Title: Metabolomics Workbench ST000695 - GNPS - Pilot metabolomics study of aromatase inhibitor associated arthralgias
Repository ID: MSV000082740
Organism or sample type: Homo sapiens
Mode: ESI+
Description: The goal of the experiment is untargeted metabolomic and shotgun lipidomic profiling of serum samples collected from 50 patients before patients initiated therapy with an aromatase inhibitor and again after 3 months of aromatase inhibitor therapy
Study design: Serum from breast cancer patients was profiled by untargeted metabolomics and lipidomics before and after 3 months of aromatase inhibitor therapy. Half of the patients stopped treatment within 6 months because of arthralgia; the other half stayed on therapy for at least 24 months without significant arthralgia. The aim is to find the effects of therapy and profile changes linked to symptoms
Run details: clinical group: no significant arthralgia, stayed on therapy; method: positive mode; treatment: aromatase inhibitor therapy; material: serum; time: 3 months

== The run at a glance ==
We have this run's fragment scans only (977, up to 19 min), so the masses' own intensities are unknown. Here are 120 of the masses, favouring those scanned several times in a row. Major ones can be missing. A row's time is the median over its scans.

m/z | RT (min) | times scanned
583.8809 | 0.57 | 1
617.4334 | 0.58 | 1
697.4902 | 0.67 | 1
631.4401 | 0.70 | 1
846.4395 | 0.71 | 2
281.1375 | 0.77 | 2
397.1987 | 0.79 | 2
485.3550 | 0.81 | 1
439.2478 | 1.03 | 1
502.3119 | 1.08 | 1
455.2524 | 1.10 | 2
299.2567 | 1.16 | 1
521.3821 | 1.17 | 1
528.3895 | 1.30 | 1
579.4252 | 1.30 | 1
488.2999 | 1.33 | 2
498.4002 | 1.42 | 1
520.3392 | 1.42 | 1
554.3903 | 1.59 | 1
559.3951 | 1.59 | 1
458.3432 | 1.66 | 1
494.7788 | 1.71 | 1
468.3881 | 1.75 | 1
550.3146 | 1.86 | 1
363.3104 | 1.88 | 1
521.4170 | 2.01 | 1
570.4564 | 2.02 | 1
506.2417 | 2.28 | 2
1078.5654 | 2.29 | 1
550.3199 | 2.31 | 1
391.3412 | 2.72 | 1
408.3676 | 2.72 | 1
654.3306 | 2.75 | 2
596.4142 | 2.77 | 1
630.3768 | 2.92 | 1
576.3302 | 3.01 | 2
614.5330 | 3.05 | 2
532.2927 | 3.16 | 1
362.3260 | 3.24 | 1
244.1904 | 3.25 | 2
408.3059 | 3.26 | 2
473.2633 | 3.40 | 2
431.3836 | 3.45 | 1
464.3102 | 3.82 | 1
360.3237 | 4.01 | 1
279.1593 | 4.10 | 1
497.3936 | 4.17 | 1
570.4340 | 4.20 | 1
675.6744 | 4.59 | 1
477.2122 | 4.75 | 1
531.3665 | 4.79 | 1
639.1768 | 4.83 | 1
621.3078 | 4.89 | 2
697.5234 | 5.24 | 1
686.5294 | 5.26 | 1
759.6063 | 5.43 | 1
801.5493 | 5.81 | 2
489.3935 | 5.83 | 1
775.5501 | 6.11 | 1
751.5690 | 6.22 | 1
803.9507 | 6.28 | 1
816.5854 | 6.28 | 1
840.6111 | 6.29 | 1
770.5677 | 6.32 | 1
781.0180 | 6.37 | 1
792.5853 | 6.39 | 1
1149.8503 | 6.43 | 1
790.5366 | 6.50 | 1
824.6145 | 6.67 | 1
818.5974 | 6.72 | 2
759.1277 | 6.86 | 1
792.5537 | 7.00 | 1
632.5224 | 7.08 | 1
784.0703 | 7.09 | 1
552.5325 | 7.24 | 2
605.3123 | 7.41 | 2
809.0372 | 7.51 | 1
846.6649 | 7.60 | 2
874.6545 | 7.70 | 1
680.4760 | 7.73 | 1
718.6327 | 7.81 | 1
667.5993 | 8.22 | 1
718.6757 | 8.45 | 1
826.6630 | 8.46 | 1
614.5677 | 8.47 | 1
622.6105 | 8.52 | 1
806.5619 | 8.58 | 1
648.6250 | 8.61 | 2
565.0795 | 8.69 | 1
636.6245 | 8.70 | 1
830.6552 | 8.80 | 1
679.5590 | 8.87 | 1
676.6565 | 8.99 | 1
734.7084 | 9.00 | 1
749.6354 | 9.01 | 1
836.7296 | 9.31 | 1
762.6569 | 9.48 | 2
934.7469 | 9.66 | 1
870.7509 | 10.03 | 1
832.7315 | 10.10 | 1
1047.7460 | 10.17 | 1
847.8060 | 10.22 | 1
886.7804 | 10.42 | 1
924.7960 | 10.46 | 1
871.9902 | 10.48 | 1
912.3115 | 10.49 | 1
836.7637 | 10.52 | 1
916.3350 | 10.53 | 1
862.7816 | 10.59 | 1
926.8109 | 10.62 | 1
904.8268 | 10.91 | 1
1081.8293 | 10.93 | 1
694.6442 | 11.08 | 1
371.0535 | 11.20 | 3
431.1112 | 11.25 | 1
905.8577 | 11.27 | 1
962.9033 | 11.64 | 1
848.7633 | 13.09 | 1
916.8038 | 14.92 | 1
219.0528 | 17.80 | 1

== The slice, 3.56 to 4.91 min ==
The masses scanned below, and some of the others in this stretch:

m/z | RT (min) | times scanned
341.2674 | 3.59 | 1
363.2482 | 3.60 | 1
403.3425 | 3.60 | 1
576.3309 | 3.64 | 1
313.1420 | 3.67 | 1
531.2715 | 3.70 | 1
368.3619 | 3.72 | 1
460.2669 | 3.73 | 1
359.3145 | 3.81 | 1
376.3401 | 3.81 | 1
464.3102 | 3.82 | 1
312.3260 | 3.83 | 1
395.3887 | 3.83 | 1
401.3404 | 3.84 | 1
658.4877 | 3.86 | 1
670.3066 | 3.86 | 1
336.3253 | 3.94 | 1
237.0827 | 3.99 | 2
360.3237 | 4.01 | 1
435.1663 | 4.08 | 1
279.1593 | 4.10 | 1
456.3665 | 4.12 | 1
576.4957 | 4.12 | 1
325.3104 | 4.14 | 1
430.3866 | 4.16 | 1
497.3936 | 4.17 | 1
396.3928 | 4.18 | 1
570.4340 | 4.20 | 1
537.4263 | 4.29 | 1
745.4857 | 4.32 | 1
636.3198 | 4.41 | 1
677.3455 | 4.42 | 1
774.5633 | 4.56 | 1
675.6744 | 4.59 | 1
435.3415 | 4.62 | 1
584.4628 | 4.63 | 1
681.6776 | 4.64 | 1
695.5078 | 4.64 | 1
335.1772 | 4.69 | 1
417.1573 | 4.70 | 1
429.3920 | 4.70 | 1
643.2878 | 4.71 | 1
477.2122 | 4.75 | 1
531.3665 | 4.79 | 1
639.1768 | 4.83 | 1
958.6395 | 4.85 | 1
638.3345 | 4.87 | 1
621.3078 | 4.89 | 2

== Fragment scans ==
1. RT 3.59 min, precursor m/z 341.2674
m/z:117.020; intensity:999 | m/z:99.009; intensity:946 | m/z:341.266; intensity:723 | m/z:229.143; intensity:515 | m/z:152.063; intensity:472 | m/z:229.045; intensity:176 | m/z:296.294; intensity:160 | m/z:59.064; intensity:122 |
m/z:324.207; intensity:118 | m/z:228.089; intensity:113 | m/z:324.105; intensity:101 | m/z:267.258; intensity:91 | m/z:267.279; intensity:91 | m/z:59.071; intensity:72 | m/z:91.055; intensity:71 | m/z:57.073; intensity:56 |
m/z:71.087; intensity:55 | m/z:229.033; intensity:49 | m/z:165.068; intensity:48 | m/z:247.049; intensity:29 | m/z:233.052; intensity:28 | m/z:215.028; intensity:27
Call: Likely formula C20H36O4 ([M+H]+, ion C20H37O4+). This scan alone may not settle the call.
Possible structures for C20H36O4 [M+H]+ (probability):
  Bis(2-ethylhexyl), CCCCC(CC)COC(=O)C=CC(=O)OCC(CC)CCCC: 7%
  4-hexadecoxy-4-oxobut-2-enoic acid, CCCCCCCCCCCCCCCCOC(=O)C=CC(=O)O: 3%
  other: 90%
Peak formulas, by exact mass:
  229.143 = C12H21O4+ (C8H16 lost)
  117.020 = C4H5O4+
  99.009 = C4H3O3+
  91.055 = C7H7+

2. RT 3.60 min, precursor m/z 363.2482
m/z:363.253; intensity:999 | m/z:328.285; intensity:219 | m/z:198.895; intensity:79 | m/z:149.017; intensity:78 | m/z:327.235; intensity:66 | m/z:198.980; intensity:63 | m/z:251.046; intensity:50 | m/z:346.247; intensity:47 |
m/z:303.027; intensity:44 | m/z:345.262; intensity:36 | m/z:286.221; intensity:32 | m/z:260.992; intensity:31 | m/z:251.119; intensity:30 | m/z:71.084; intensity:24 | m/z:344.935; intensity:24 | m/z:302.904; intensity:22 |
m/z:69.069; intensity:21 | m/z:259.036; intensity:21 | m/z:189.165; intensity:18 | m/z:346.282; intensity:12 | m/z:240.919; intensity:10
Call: Elutes with scan 1, and together they fit one molecule, C20H36O4, as [M+H]+ there and [M+Na]+ here. That would make the ion C20H36NaO4+.

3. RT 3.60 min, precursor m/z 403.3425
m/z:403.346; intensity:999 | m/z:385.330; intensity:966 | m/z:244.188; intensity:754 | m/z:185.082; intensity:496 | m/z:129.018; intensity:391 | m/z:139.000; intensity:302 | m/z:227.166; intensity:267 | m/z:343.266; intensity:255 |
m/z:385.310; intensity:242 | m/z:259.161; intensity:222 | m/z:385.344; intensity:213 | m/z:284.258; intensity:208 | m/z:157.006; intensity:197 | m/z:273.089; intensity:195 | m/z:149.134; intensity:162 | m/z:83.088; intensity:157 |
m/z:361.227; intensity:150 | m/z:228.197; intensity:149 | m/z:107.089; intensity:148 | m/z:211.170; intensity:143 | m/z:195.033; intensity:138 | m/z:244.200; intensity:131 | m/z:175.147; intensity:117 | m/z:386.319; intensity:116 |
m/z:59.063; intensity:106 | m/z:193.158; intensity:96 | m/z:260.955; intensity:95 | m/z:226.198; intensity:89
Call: Tentative composition C23H47O5+. This scan alone may not settle the call.

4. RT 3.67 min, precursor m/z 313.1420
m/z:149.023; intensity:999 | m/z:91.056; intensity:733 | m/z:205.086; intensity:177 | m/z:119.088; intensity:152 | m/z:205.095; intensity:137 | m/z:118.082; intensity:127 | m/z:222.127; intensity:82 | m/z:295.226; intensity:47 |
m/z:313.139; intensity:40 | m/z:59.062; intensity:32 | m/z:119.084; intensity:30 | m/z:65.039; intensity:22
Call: [M+H]+ of C19H20O4; probably Benzyl butyl phthalate, CCCCOC(=O)c1ccccc1C(=O)OCc1ccccc1 or a near isomer.
Possible structures for C19H20O4 [M+H]+ (probability):
  Benzyl butyl phthalate, CCCCOC(=O)c1ccccc1C(=O)OCc1ccccc1: 50%
  other: 50%
Peak formulas, by exact mass:
  205.086 = C12H13O3+ (C7H8O lost)
  149.023 = C8H5O3+ (C11H16O lost)
  91.056 = C7H7+

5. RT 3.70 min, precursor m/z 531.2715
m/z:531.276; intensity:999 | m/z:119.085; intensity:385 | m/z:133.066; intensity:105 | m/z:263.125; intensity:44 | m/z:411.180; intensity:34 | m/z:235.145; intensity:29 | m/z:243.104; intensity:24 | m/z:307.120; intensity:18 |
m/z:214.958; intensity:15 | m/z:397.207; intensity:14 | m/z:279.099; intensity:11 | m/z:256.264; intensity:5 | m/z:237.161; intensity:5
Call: Tentative composition C33H39O6+. This ion alone may not settle the call.
Peak formulas, by exact mass:
  531.276 = precursor
  411.180 = C24H27O6+ (C9H12 lost)
  307.120 = C16H19O6+
  243.104 = C15H15O3+
  133.066 = C9H9O+
  119.085 = C9H11+

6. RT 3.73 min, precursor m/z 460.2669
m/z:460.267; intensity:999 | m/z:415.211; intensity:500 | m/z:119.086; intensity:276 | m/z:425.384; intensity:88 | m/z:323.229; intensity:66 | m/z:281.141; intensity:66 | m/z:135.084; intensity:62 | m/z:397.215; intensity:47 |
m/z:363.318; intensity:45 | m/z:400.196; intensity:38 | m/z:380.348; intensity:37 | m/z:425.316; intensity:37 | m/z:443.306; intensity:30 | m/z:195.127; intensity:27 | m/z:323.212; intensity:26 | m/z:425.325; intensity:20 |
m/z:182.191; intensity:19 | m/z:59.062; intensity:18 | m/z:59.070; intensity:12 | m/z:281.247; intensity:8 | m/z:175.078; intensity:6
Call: Mass differences fit C2H7N to 415.211. By mass alone: 119.086 C9H11+. Formula: undetermined. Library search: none.

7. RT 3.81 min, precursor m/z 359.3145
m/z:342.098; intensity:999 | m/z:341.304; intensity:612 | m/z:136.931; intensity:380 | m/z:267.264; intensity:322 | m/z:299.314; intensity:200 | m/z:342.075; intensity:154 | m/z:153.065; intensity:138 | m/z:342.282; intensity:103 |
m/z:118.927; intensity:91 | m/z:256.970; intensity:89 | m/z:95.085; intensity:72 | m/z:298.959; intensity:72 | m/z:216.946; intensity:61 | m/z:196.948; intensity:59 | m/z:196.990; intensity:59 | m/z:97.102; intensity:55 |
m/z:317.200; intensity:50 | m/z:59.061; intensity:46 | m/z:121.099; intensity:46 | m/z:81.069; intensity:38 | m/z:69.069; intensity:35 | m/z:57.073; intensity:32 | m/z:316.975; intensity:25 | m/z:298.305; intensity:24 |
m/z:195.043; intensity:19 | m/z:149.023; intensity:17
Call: Composition C21H43O4+; not identified further. This scan alone may not settle the call. Some main peaks are unassigned, so the spectrum may be mixed.

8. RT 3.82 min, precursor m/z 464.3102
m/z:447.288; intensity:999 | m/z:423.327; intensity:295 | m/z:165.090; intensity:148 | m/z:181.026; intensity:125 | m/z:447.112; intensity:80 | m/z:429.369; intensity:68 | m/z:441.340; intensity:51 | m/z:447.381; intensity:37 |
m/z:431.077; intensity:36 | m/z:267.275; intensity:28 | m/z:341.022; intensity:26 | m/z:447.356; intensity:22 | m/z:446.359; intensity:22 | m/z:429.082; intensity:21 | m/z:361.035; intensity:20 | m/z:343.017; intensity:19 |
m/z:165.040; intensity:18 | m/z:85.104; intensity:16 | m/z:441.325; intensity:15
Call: Mass differences fit NH3 to 447.288. Formula candidates: C23H47NO6P+ 0.23. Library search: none.

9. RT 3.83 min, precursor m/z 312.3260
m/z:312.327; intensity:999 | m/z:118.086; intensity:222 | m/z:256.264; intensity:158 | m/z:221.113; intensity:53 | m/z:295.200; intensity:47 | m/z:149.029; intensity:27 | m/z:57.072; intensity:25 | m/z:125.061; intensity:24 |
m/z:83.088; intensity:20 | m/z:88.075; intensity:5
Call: Tentative composition C20H42NO+. This scan alone may not settle the call.

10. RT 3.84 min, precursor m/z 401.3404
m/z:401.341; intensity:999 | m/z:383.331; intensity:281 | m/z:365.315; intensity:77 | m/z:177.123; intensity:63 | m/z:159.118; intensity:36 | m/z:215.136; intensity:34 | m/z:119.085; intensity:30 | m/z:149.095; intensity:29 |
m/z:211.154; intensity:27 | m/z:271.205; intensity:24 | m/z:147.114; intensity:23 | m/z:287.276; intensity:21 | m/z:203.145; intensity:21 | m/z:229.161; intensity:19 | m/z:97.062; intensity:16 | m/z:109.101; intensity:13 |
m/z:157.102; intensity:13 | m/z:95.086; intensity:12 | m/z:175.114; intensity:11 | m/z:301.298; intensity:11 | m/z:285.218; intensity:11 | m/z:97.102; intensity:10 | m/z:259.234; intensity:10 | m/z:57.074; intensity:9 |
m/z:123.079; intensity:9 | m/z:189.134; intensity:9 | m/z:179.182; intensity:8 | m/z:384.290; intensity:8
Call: Likely formula C27H44O2 ([M+H]+, ion C27H45O2+). Class: Steroids and steroid derivatives.
Possible structures for C27H44O2 [M+H]+ (probability):
  alfacalcidol, C=C1C(=CC=C2CCCC3(C)C2CCC3C(C)CCCC(C)C)CC(O)CC1O: 27%
  7-Dehydrocholesterol 5,6-oxide, CC(C)CCCC(C)C1CCC2C3=CC4OC45CC(O)CCC5(C)C3CCC21C: 5%
  cholesta-5,7-dien-3beta,25-diol, CC(CCCC(C)(C)O)C1CCC2C3=CC=C4CC(O)CCC4(C)C3CCC21C: 5%
  Cholesta-5,7-diene-1,3-diol, CC(C)CCCC(C)C1CCC2C3=CC=C4CC(O)CC(O)C4(C)C3CCC21C: 5%
  other: 58%
Peak formulas, by exact mass:
  401.341 = precursor
  383.331 = C27H43O+ (H2O lost)
  287.276 = C21H35+ (C6H10O2 lost)
  271.205 = C19H27O+ (C8H18O lost)
  229.161 = C16H21O+ (C11H24O lost)
  203.145 = C14H19O+ (C13H26O lost)
  159.118 = C12H15+
  157.102 = C12H13+
  119.085 = C9H11+
  109.101 = C8H13+
  95.086 = C7H11+

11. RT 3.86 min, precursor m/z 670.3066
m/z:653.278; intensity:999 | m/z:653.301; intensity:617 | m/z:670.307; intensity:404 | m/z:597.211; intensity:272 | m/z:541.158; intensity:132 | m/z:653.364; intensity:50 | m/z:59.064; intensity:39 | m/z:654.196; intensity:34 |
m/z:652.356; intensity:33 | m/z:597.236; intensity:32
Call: Formula candidates: C32H48NO14+ 0.17. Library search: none.

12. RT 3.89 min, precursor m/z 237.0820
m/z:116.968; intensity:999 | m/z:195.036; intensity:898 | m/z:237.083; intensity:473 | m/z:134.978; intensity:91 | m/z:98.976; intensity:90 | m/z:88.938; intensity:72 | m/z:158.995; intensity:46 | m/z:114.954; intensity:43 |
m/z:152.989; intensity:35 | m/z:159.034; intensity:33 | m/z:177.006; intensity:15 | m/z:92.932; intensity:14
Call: Likely inorganic or metal-containing ion.

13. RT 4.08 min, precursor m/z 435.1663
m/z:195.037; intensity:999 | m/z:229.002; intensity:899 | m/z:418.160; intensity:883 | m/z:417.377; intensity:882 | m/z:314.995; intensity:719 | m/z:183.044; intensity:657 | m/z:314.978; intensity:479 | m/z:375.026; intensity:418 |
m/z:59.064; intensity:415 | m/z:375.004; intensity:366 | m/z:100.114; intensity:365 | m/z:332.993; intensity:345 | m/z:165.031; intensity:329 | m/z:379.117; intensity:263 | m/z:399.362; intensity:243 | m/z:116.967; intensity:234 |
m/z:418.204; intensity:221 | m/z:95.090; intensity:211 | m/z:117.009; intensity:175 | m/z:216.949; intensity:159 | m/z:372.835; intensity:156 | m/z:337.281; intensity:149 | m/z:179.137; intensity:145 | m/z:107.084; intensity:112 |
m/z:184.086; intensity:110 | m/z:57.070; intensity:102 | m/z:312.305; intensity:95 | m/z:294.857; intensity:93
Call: By mass alone: 100.114 C6H14N+, 57.070 C4H9+. Formula: undetermined. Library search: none.

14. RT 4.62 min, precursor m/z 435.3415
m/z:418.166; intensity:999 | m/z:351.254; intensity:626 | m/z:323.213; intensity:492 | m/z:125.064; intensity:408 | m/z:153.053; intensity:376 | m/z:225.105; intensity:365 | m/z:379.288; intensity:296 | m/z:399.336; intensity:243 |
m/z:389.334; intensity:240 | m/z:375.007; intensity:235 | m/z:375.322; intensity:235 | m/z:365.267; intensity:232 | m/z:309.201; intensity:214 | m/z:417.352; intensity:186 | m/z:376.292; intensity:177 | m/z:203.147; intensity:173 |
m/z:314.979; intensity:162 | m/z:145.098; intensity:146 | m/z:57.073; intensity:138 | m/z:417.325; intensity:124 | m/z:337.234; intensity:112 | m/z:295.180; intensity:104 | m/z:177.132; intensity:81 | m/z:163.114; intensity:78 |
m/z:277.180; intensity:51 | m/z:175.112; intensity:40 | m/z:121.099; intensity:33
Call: Tentative composition C27H47O4+. This scan alone may not settle the call.

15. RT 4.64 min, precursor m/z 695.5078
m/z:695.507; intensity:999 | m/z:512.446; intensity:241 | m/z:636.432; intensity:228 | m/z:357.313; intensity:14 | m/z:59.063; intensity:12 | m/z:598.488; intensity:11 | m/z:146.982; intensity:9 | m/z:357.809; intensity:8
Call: Likely formula C37H73N2O6P ([M+Na]+, ion C37H73N2NaO6P+). Class: Sphingolipids.

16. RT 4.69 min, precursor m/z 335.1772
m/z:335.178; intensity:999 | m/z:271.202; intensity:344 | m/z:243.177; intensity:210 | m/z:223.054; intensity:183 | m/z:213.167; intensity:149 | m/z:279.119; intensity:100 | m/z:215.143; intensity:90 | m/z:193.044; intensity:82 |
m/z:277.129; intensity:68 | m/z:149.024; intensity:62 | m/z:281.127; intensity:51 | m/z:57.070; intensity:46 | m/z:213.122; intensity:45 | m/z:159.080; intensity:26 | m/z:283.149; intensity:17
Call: Tentative composition C19H28O3P+. Possibly formed in the source.

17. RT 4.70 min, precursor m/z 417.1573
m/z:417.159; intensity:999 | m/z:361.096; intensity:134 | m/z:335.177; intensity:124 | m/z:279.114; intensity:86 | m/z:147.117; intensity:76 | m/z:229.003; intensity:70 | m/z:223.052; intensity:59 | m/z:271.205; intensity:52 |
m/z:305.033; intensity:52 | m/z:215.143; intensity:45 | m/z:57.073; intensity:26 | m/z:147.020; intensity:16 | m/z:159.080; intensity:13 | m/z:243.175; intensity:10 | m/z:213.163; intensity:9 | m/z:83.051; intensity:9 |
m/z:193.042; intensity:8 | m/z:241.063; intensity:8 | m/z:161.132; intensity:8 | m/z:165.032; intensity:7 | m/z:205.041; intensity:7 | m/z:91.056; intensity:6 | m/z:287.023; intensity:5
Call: Likely CC(C)(C)c1ccc(OP2OCC3(COP(O)OC3)CO2)c(C(C)(C)C)c1 (C19H30O6P2, [M+H]+). Class: Benzene and substituted derivatives.
Possible structures for C19H30O6P2 [M+H]+ (probability):
  CC(C)(C)c1ccc(OP2OCC3(COP(O)OC3)CO2)c(C(C)(C)C)c1: 79%
  other: 21%
Peak formulas, by exact mass:
  417.159 = precursor
  361.096 = C15H23O6P2+ (C4H8 lost)
  335.177 = C19H28O3P+ (H3O3P lost)
  305.033 = C11H15O6P2+ (C8H16 lost)
  243.175 = C17H23O+ (C2H8O5P2 lost)
  229.003 = C5H11O6P2+ (C14H20 lost)
  215.143 = C15H19O+
  213.163 = C16H21+
  161.132 = C12H17+
  159.080 = C11H11O+
  147.117 = C11H15+
  147.020 = C5H8O3P+
  83.051 = C5H7O+

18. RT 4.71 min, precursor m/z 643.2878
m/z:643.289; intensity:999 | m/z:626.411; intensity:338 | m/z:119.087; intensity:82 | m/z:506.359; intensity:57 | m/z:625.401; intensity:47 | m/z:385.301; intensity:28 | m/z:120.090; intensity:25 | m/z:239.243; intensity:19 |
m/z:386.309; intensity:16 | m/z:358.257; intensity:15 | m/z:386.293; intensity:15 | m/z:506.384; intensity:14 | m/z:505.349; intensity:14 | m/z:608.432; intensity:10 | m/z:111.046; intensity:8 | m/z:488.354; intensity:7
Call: Tentative composition C33H50NaO7P2+. This ion alone may not settle the call.

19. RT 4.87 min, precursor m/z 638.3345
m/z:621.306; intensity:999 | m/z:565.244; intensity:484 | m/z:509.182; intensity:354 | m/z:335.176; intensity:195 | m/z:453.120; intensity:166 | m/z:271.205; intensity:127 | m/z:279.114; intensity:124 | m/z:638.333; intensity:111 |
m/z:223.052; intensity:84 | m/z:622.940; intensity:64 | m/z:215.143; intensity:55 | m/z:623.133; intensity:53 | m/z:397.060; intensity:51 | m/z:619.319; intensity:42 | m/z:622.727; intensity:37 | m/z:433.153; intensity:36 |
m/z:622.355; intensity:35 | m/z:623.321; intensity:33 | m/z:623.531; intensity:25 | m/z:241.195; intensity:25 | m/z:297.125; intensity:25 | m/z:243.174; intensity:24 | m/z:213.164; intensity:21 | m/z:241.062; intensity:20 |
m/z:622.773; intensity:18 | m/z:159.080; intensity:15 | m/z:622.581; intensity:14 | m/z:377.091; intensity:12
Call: Tentative composition C33H54NO7P2+. This ion alone may not settle the call.

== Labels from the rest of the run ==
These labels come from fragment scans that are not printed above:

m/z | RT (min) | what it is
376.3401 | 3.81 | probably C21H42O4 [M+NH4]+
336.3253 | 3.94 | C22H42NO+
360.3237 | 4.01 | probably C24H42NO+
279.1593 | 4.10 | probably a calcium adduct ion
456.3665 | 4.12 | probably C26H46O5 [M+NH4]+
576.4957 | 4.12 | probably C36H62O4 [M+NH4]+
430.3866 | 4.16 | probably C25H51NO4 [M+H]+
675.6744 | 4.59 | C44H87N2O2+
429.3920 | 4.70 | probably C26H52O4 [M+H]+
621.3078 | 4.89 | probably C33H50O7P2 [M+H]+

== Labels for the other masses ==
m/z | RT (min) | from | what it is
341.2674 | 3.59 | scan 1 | probably C20H36O4 [M+H]+
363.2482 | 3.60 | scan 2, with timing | probably [M+Na]+ of the molecule that gives 341.2674 (C20H36O4)
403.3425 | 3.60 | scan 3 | tentatively C23H47O5+
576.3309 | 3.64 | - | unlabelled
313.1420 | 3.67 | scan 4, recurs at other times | likely Benzyl butyl phthalate or an isomer, C19H20O4 [M+H]+, usually a lab contaminant (perhaps background, or a peak's tail)
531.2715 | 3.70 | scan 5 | tentatively C33H39O6+
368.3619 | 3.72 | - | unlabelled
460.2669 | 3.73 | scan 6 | unlabelled
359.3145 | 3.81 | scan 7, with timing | probably [M+H]+ of the molecule that gives 376.3401 (C21H42O4)
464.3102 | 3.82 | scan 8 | unlabelled
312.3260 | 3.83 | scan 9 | tentatively C20H42NO+
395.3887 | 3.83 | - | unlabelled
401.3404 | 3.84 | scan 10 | probably C27H44O2 [M+H]+
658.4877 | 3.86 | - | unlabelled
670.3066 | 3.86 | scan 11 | unlabelled
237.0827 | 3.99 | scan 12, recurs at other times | probably an inorganic or metal-containing ion (perhaps background, or a peak's tail)
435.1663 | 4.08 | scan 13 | unlabelled
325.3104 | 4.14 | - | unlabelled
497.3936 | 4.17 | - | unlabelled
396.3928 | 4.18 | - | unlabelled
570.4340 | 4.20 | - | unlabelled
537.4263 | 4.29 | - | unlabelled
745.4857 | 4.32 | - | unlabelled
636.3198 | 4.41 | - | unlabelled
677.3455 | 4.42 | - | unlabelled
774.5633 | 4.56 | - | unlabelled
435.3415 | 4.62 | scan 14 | tentatively C27H47O4+
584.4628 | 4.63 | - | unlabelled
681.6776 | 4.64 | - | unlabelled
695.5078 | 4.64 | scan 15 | probably C37H73N2O6P [M+Na]+
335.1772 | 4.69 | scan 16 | tentatively C19H28O3P+
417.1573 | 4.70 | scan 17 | likely CC(C)(C)c1ccc(OP2OCC3(COP(O)OC3)CO2)c(C(C)(C)C)c1, C19H30O6P2 [M+H]+, usually a lab contaminant
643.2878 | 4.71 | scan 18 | tentatively C33H50NaO7P2+
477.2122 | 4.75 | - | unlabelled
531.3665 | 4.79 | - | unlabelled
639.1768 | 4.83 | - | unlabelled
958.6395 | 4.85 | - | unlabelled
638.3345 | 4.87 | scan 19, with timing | probably [M+NH4]+ of the molecule that gives 621.3078 (C33H50O7P2)

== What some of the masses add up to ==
- At 3.59 min, 2 masses probably come from one molecule, C20H36O4: 341.2674 [M+H]+ and 363.2482 [M+Na]+.
- At 3.81 min, 2 masses probably come from one molecule, C21H42O4: 376.3401 [M+NH4]+ and 359.3145 [M+H]+.
- At 4.89 min, 2 masses probably come from one molecule, C33H50O7P2: 621.3078 [M+H]+ and 638.3345 [M+NH4]+.